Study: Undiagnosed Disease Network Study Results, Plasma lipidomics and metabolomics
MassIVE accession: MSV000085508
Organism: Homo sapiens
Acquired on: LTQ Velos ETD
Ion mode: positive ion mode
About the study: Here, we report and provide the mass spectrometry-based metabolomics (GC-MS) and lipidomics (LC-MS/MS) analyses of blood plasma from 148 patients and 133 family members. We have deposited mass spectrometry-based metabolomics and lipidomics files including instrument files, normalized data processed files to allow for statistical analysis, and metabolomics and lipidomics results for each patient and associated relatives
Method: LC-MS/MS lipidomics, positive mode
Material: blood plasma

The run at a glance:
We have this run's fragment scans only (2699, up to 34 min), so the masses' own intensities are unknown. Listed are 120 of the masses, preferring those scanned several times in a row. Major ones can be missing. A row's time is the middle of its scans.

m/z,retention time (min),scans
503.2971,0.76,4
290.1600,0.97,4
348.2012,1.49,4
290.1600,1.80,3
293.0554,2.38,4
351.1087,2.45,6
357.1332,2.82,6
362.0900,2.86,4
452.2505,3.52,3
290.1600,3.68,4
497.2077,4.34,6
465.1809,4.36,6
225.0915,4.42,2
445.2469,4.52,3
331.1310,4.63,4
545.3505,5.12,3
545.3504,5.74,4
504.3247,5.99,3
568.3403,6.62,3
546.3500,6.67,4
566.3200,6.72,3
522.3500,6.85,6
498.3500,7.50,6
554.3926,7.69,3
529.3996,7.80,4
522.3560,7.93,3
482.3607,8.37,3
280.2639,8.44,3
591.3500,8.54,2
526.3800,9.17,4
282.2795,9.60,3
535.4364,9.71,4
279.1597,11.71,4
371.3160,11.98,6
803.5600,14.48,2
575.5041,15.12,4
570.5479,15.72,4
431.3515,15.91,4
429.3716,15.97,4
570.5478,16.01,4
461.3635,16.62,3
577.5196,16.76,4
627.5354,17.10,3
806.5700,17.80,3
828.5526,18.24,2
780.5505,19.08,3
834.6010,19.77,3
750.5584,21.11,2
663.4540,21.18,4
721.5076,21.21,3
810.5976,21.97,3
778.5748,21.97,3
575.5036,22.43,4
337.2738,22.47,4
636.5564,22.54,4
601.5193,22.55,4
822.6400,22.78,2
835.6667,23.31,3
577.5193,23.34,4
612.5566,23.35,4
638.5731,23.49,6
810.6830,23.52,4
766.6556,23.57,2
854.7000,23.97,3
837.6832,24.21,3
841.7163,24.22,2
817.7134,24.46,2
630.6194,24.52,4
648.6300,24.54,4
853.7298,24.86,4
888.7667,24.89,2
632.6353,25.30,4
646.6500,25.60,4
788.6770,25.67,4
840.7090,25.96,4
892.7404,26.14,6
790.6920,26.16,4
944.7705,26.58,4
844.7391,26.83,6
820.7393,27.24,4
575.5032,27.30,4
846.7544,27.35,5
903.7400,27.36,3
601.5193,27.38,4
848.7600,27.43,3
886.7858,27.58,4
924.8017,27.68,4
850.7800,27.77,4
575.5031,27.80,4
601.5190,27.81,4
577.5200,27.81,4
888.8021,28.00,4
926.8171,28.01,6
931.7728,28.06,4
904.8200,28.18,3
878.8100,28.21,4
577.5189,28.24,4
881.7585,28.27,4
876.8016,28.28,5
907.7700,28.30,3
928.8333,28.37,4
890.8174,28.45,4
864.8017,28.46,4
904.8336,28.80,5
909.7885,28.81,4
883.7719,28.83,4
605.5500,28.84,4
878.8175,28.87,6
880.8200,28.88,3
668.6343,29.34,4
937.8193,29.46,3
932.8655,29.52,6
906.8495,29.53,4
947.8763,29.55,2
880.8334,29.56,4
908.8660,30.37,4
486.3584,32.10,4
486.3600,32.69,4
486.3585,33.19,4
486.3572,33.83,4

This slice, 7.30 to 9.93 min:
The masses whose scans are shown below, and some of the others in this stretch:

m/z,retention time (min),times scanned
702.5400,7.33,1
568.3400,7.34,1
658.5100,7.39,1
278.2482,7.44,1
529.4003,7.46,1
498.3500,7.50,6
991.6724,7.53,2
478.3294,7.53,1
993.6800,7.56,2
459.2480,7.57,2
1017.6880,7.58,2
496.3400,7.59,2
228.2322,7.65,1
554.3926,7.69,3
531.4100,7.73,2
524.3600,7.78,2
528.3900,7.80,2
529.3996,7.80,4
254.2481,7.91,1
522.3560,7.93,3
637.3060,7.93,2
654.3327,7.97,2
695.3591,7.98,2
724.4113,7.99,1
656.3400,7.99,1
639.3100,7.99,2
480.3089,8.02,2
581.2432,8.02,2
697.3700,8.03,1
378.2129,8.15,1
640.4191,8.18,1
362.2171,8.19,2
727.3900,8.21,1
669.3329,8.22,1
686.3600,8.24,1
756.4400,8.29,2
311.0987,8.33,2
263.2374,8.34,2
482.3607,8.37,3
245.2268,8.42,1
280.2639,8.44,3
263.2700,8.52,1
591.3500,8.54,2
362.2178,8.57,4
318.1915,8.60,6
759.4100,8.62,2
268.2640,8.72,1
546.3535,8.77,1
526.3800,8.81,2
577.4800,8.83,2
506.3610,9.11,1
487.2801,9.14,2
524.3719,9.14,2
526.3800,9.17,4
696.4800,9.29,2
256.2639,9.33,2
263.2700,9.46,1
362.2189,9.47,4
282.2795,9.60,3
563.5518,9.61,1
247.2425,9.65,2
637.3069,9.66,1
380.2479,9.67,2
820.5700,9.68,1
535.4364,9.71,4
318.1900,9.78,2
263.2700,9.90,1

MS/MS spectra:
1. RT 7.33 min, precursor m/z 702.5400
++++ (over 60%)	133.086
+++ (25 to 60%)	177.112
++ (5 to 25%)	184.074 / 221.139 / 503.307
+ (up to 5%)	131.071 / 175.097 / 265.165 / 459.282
C35H76NO12+; most likely C35H72O12 as [M+NH4]+. No structure assigned. Confidence 0.95. Likely class: Organooxygen compounds.
Candidates for C35H72O12 [M+NH4]+, with the chance of each: CCCCCCCCCCCCCOCCOCCOCCOCCOCCOCCOCCOCCOCCOCCOCCO 26%; CC(C)CCCCCCCCCCOCCOCCOCCOCCOCCOCCOCCOCCOCCOCCOCCO 11%; none of these 63%
Peak assignments: 503.307 C22H47O12+; 221.139 C10H21O5+; 177.112 C8H17O4+; 133.086 C6H13O3+; 131.071 C6H11O3+

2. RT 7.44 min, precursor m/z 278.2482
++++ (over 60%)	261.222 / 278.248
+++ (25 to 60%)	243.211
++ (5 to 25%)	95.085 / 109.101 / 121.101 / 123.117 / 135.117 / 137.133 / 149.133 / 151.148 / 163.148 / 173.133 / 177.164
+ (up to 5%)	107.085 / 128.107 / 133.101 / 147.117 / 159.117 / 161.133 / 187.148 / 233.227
The ion is C18H32NO+. Confidence 0.98.
Peak assignments: 278.248 precursor; 261.222 C18H29O+; 243.211 C18H27+; 233.227 C17H29+; 177.164 C13H21+; 163.148 C12H19+; 161.133 C12H17+; 151.148 C11H19+; 149.133 C11H17+; 147.117 C11H15+; 137.133 C10H17+; 135.117 C10H15+; 128.107 C7H14NO+; 123.117 C9H15+; 121.101 C9H13+; 109.101 C8H13+; 107.085 C8H11+; 95.085 C7H11+

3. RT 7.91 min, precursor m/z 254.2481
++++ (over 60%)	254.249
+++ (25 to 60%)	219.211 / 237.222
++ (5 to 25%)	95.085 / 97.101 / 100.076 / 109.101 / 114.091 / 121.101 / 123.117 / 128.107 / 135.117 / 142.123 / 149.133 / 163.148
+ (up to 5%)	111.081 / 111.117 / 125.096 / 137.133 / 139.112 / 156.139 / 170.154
C16H32NO+; most likely C16H31NO as [M+H]+. No structure assigned. Confidence 0.91. Likely class: Fatty Acyls.
Peak assignments: 254.249 precursor; 237.222 C16H29O+; 219.211 C16H27+; 170.154 C10H20NO+; 156.139 C9H18NO+; 142.123 C8H16NO+; 139.112 C9H15O+; 137.133 C10H17+; 135.117 C10H15+; 128.107 C7H14NO+; 125.096 C8H13O+; 123.117 C9H15+; 121.101 C9H13+; 114.091 C6H12NO+; 111.117 C8H15+; 111.081 C7H11O+; 109.101 C8H13+; 100.076 C5H10NO+; 97.101 C7H13+; 95.085 C7H11+

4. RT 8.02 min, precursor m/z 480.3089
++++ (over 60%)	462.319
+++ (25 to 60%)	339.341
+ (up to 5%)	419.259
Ion formula probably C23H47NO7P+. A better scan would help confirm this. Some main peaks are unassigned, so the spectrum may be mixed.

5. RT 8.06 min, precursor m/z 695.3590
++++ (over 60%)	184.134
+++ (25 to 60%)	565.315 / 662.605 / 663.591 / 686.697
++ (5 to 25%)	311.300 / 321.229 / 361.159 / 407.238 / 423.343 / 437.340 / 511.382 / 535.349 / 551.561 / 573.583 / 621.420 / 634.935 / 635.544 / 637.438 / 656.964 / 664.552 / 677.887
Ion formula probably C35H57N2O8P2+. This ion alone may not settle the call.

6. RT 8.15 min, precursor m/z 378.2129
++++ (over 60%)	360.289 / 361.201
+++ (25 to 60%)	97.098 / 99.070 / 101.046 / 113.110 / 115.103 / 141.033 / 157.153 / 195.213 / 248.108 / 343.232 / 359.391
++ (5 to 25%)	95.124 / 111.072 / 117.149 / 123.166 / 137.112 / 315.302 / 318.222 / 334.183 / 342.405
Ion formula probably C17H32NO8+. A better scan would help confirm this. Some main peaks are unassigned, so the spectrum may be mixed.

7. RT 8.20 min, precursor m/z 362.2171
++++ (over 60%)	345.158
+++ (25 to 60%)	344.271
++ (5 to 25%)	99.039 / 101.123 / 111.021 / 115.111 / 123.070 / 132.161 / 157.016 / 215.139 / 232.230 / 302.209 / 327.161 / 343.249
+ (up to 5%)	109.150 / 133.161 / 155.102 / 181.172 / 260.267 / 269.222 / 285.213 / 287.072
The ion is C17H32NO7+. A better scan would help confirm this. Some main peaks are unassigned, so the spectrum may be mixed.

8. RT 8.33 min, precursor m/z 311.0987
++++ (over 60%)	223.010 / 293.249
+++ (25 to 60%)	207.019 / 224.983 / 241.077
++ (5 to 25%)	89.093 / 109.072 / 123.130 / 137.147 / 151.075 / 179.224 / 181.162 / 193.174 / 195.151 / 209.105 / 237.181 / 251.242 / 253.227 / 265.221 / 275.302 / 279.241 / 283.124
Reads as siloxane background ion. A better scan would help confirm this. Confidence 0.93.

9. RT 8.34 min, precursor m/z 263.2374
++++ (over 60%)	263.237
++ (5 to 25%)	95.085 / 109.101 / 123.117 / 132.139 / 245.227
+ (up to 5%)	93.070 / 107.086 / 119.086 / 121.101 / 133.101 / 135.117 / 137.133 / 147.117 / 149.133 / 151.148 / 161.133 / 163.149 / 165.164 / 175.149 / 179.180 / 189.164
The ion is C18H31O+. Confidence 1.00. Likely class: Fatty Acyls.
Peak assignments: 263.237 precursor; 245.227 C18H29+; 189.164 C14H21+; 179.180 C13H23+; 175.149 C13H19+; 165.164 C12H21+; 163.149 C12H19+; 161.133 C12H17+; 151.148 C11H19+; 149.133 C11H17+; 147.117 C11H15+; 137.133 C10H17+; 135.117 C10H15+; 133.101 C10H13+; 123.117 C9H15+; 121.101 C9H13+; 119.086 C9H11+; 109.101 C8H13+; 107.086 C8H11+; 95.085 C7H11+; 93.070 C7H9+

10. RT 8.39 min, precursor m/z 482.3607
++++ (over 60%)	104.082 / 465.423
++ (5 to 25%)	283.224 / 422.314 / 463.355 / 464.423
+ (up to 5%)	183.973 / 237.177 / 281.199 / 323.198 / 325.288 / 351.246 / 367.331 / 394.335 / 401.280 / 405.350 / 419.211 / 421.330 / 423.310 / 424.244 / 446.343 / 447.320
The ion is C24H53NO6P+. A better scan would help confirm this. Some main peaks are unassigned, so the spectrum may be mixed.

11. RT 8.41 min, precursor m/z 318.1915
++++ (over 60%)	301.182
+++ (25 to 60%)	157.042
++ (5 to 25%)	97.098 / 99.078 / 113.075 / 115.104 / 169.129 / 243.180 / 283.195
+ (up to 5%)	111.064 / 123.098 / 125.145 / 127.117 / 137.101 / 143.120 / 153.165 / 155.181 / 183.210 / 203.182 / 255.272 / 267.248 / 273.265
The ion is C15H28NO6+. A better scan would help confirm this. Some main peaks are unassigned, so the spectrum may be mixed.

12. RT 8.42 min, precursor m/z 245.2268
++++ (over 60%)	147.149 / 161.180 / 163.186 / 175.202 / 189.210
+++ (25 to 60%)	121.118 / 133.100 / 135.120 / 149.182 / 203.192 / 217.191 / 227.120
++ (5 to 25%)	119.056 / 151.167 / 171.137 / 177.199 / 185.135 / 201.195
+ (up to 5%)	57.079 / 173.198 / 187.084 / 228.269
The ion is C18H29+. May be an in-source fragment. Some main peaks are unassigned, so the spectrum may be mixed.

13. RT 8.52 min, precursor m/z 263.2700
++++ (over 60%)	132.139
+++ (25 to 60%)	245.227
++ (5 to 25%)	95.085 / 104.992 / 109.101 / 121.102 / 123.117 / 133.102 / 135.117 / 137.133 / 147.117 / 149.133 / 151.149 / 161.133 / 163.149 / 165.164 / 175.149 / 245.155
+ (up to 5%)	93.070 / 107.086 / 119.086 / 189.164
Ion formula probably C14H35N2O2+. A better scan would help confirm this. Confidence 0.72.
Peak assignments: 137.133 C10H17+; 135.117 C10H15+; 132.139 C7H18NO+; 123.117 C9H15+; 121.102 C9H13+; 109.101 C8H13+; 95.085 C7H11+

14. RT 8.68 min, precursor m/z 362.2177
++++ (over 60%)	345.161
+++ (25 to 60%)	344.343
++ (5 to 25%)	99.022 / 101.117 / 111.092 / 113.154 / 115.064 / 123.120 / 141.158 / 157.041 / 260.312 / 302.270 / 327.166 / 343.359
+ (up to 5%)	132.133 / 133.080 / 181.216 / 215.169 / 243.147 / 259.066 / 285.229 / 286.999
The ion is C17H32NO7+. A better scan would help confirm this. Some main peaks are unassigned, so the spectrum may be mixed.

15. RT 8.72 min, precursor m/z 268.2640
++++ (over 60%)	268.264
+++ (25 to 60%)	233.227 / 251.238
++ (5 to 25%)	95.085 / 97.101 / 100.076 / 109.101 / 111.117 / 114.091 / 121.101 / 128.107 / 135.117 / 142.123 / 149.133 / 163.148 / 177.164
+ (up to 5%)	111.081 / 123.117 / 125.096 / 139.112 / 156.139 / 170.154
Tentatively the lipid FA 17:1 amide (C17H33NO, [M+H]+). Confidence 0.57.
Peak assignments: 268.264 precursor; 251.238 C17H31O+; 233.227 C17H29+; 170.154 C10H20NO+; 156.139 C9H18NO+; 142.123 C8H16NO+; 139.112 C9H15O+; 135.117 C10H15+; 128.107 C7H14NO+; 125.096 C8H13O+; 123.117 C9H15+; 121.101 C9H13+; 114.091 C6H12NO+; 111.117 C8H15+; 111.081 C7H11O+; 109.101 C8H13+; 100.076 C5H10NO+; 97.101 C7H13+; 95.085 C7H11+

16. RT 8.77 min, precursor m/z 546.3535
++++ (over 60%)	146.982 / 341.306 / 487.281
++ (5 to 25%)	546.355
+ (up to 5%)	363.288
Probably LPC 18:0, C26H54NO7P, as [M+Na]+. Confidence 0.74.
Peak assignments: 546.355 precursor; 487.281 C23H45NaO7P+; 341.306 C21H41O3+; 146.982 C2H5NaO4P+

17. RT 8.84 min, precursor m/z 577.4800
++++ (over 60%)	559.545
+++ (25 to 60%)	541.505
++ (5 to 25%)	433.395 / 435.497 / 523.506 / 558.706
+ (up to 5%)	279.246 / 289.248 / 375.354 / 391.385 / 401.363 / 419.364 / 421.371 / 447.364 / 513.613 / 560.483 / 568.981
The ion is C36H65O5+. A better scan would help confirm this. Some main peaks are unassigned, so the spectrum may be mixed.

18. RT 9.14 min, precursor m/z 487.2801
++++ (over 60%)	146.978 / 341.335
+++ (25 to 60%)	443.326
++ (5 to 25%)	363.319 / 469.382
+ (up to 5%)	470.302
Ion formula probably C23H45NaO7P+. A better scan would help confirm this.

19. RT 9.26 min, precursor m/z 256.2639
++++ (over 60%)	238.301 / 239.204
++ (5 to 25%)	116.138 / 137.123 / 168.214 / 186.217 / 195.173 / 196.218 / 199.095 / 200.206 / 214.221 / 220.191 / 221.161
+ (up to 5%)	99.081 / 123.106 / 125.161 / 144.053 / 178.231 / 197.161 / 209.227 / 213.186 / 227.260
Ion formula probably C16H34NO+. A better scan would help confirm this.

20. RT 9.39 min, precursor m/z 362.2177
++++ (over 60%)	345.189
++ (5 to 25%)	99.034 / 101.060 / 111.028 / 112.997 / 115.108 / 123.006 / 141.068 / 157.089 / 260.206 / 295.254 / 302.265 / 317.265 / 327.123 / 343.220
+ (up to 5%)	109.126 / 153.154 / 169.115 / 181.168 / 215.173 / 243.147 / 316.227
The ion is C17H32NO7+. A better scan would help confirm this.

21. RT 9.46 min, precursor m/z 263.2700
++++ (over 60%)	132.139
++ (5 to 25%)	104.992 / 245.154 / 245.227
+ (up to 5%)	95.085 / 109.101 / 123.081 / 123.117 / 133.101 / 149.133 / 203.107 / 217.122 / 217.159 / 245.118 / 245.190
Ion formula probably C14H35N2O2+. Confidence 0.74.
Peak assignments: 132.139 C7H18NO+

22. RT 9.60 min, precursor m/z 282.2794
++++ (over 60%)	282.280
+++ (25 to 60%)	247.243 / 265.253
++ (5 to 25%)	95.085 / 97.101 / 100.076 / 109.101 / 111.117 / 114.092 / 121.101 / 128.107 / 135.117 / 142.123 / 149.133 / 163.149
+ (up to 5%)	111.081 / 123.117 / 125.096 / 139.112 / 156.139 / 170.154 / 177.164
The ion is C18H36NO+. Confidence 1.00. Likely class: Fatty Acyls.
Peak assignments: 282.280 precursor; 265.253 C18H33O+; 247.243 C18H31+; 170.154 C10H20NO+; 156.139 C9H18NO+; 149.133 C11H17+; 142.123 C8H16NO+; 139.112 C9H15O+; 135.117 C10H15+; 128.107 C7H14NO+; 125.096 C8H13O+; 123.117 C9H15+; 121.101 C9H13+; 114.092 C6H12NO+; 111.117 C8H15+; 111.081 C7H11O+; 109.101 C8H13+; 100.076 C5H10NO+; 97.101 C7H13+; 95.085 C7H11+

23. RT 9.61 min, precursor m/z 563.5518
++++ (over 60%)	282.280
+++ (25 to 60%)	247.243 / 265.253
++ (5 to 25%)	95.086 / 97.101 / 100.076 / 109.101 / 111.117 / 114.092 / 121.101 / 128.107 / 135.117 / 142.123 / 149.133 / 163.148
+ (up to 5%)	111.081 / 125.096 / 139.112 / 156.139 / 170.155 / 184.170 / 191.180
The ion is C36H71N2O2+. Confidence 1.00. Likely class: Fatty Acyls.
Peak assignments: 282.280 C18H36NO+; 265.253 C18H33O+; 247.243 C18H31+; 170.155 C10H20NO+; 163.148 C12H19+; 149.133 C11H17+; 142.123 C8H16NO+; 139.112 C9H15O+; 135.117 C10H15+; 128.107 C7H14NO+; 121.101 C9H13+; 114.092 C6H12NO+; 111.117 C8H15+; 111.081 C7H11O+; 109.101 C8H13+; 100.076 C5H10NO+; 97.101 C7H13+; 95.086 C7H11+

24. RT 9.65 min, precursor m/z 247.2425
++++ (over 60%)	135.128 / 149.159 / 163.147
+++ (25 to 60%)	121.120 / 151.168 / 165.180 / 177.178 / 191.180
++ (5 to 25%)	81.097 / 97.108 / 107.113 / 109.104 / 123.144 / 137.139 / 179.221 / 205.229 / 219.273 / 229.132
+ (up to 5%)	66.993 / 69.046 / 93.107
The ion is C18H31+. A better scan would help confirm this. Some main peaks are unassigned, so the spectrum may be mixed.

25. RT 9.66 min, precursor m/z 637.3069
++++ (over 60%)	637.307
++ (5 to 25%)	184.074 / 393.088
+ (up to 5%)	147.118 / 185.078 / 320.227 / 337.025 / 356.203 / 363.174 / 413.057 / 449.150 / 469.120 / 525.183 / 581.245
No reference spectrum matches. No confident formula. Precursor loses C4H8 to 581.245. Small ions: 147.118 C11H15+.

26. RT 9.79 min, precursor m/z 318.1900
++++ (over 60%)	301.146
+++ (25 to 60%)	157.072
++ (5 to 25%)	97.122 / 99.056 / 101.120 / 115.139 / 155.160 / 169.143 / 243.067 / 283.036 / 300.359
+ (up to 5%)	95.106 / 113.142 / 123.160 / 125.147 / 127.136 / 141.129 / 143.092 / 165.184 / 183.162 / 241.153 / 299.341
The ion is C15H28NO6+. A better scan would help confirm this. Some main peaks are unassigned, so the spectrum may be mixed.

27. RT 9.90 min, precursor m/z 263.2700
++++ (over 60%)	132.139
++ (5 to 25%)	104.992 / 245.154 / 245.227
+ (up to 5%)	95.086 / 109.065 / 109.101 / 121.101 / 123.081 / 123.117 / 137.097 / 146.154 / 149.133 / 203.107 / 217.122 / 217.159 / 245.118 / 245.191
Ion formula probably C14H35N2O2+. Confidence 0.74.
Peak assignments: 132.139 C7H18NO+

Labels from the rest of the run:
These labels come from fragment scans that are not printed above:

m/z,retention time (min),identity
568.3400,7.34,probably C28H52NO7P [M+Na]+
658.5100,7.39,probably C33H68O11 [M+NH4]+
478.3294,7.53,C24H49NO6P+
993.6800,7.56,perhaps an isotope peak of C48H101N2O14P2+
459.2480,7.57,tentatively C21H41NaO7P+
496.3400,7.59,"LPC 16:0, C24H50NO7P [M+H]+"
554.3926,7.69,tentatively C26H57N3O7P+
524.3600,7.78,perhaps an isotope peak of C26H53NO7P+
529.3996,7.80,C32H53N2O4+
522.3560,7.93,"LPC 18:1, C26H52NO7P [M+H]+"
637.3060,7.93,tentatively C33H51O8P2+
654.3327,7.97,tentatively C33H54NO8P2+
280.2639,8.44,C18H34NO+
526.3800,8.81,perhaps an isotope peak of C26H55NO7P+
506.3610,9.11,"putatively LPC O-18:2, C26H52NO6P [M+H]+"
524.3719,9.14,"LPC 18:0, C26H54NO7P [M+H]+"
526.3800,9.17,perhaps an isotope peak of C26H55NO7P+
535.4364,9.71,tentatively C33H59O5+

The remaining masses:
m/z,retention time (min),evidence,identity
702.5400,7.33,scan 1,probably C35H72O12 [M+NH4]+
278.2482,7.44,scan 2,C18H32NO+
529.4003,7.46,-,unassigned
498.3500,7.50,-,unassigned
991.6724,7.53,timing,probably [2M+H]+ of the molecule that gives 496.3400 (LPC 16:0)
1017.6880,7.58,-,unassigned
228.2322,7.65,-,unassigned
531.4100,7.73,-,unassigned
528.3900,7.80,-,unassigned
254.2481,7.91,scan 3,probably C16H31NO [M+H]+
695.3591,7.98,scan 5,tentatively C35H57N2O8P2+
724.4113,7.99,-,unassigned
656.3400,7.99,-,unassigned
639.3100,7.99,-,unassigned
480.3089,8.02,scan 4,tentatively C23H47NO7P+ (the spectrum may be mixed)
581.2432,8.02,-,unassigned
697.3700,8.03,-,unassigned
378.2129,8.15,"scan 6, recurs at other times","tentatively C17H32NO8+ (the spectrum may be mixed) (perhaps background, or a peak's tail)"
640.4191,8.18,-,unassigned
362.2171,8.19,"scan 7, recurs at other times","probably C17H32NO7+ (the spectrum may be mixed) (perhaps background, or a peak's tail)"
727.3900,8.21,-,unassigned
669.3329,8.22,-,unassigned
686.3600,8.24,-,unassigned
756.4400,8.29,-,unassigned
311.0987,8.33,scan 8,probably a siloxane background ion
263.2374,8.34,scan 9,C18H31O+
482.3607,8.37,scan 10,probably C24H53NO6P+ (the spectrum may be mixed)
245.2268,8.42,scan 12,probably C18H29+ (the spectrum may be mixed)
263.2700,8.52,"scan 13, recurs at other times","tentatively C14H35N2O2+ (perhaps background, or a peak's tail)"
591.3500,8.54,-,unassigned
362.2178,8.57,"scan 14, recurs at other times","probably C17H32NO7+ (the spectrum may be mixed) (perhaps background, or a peak's tail)"
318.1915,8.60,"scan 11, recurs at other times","probably C15H28NO6+ (the spectrum may be mixed) (perhaps background, or a peak's tail)"
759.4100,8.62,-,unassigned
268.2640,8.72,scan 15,"tentatively FA 17:1 amide, C17H33NO [M+H]+, usually a lab contaminant"
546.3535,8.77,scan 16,"likely LPC 18:0, C26H54NO7P [M+Na]+"
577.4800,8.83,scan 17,probably C36H65O5+ (the spectrum may be mixed)
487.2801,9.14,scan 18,tentatively C23H45NaO7P+
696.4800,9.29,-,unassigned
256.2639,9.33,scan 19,tentatively C16H34NO+
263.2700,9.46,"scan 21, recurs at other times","tentatively C14H35N2O2+ (perhaps background, or a peak's tail)"
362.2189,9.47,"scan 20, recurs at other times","probably C17H32NO7+ (perhaps background, or a peak's tail)"
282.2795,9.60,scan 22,C18H36NO+
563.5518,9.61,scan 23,C36H71N2O2+
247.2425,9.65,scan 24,probably C18H31+ (the spectrum may be mixed)
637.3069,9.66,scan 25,unassigned
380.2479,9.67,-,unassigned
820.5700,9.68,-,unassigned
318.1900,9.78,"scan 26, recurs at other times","probably C15H28NO6+ (the spectrum may be mixed) (perhaps background, or a peak's tail)"
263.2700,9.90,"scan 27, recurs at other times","tentatively C14H35N2O2+ (perhaps background, or a peak's tail)"

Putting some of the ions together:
- At 7.59 min, 2 masses probably come from one molecule, LPC 16:0 (C24H50NO7P): 496.3400 [M+H]+ and 991.6724 [2M+H]+.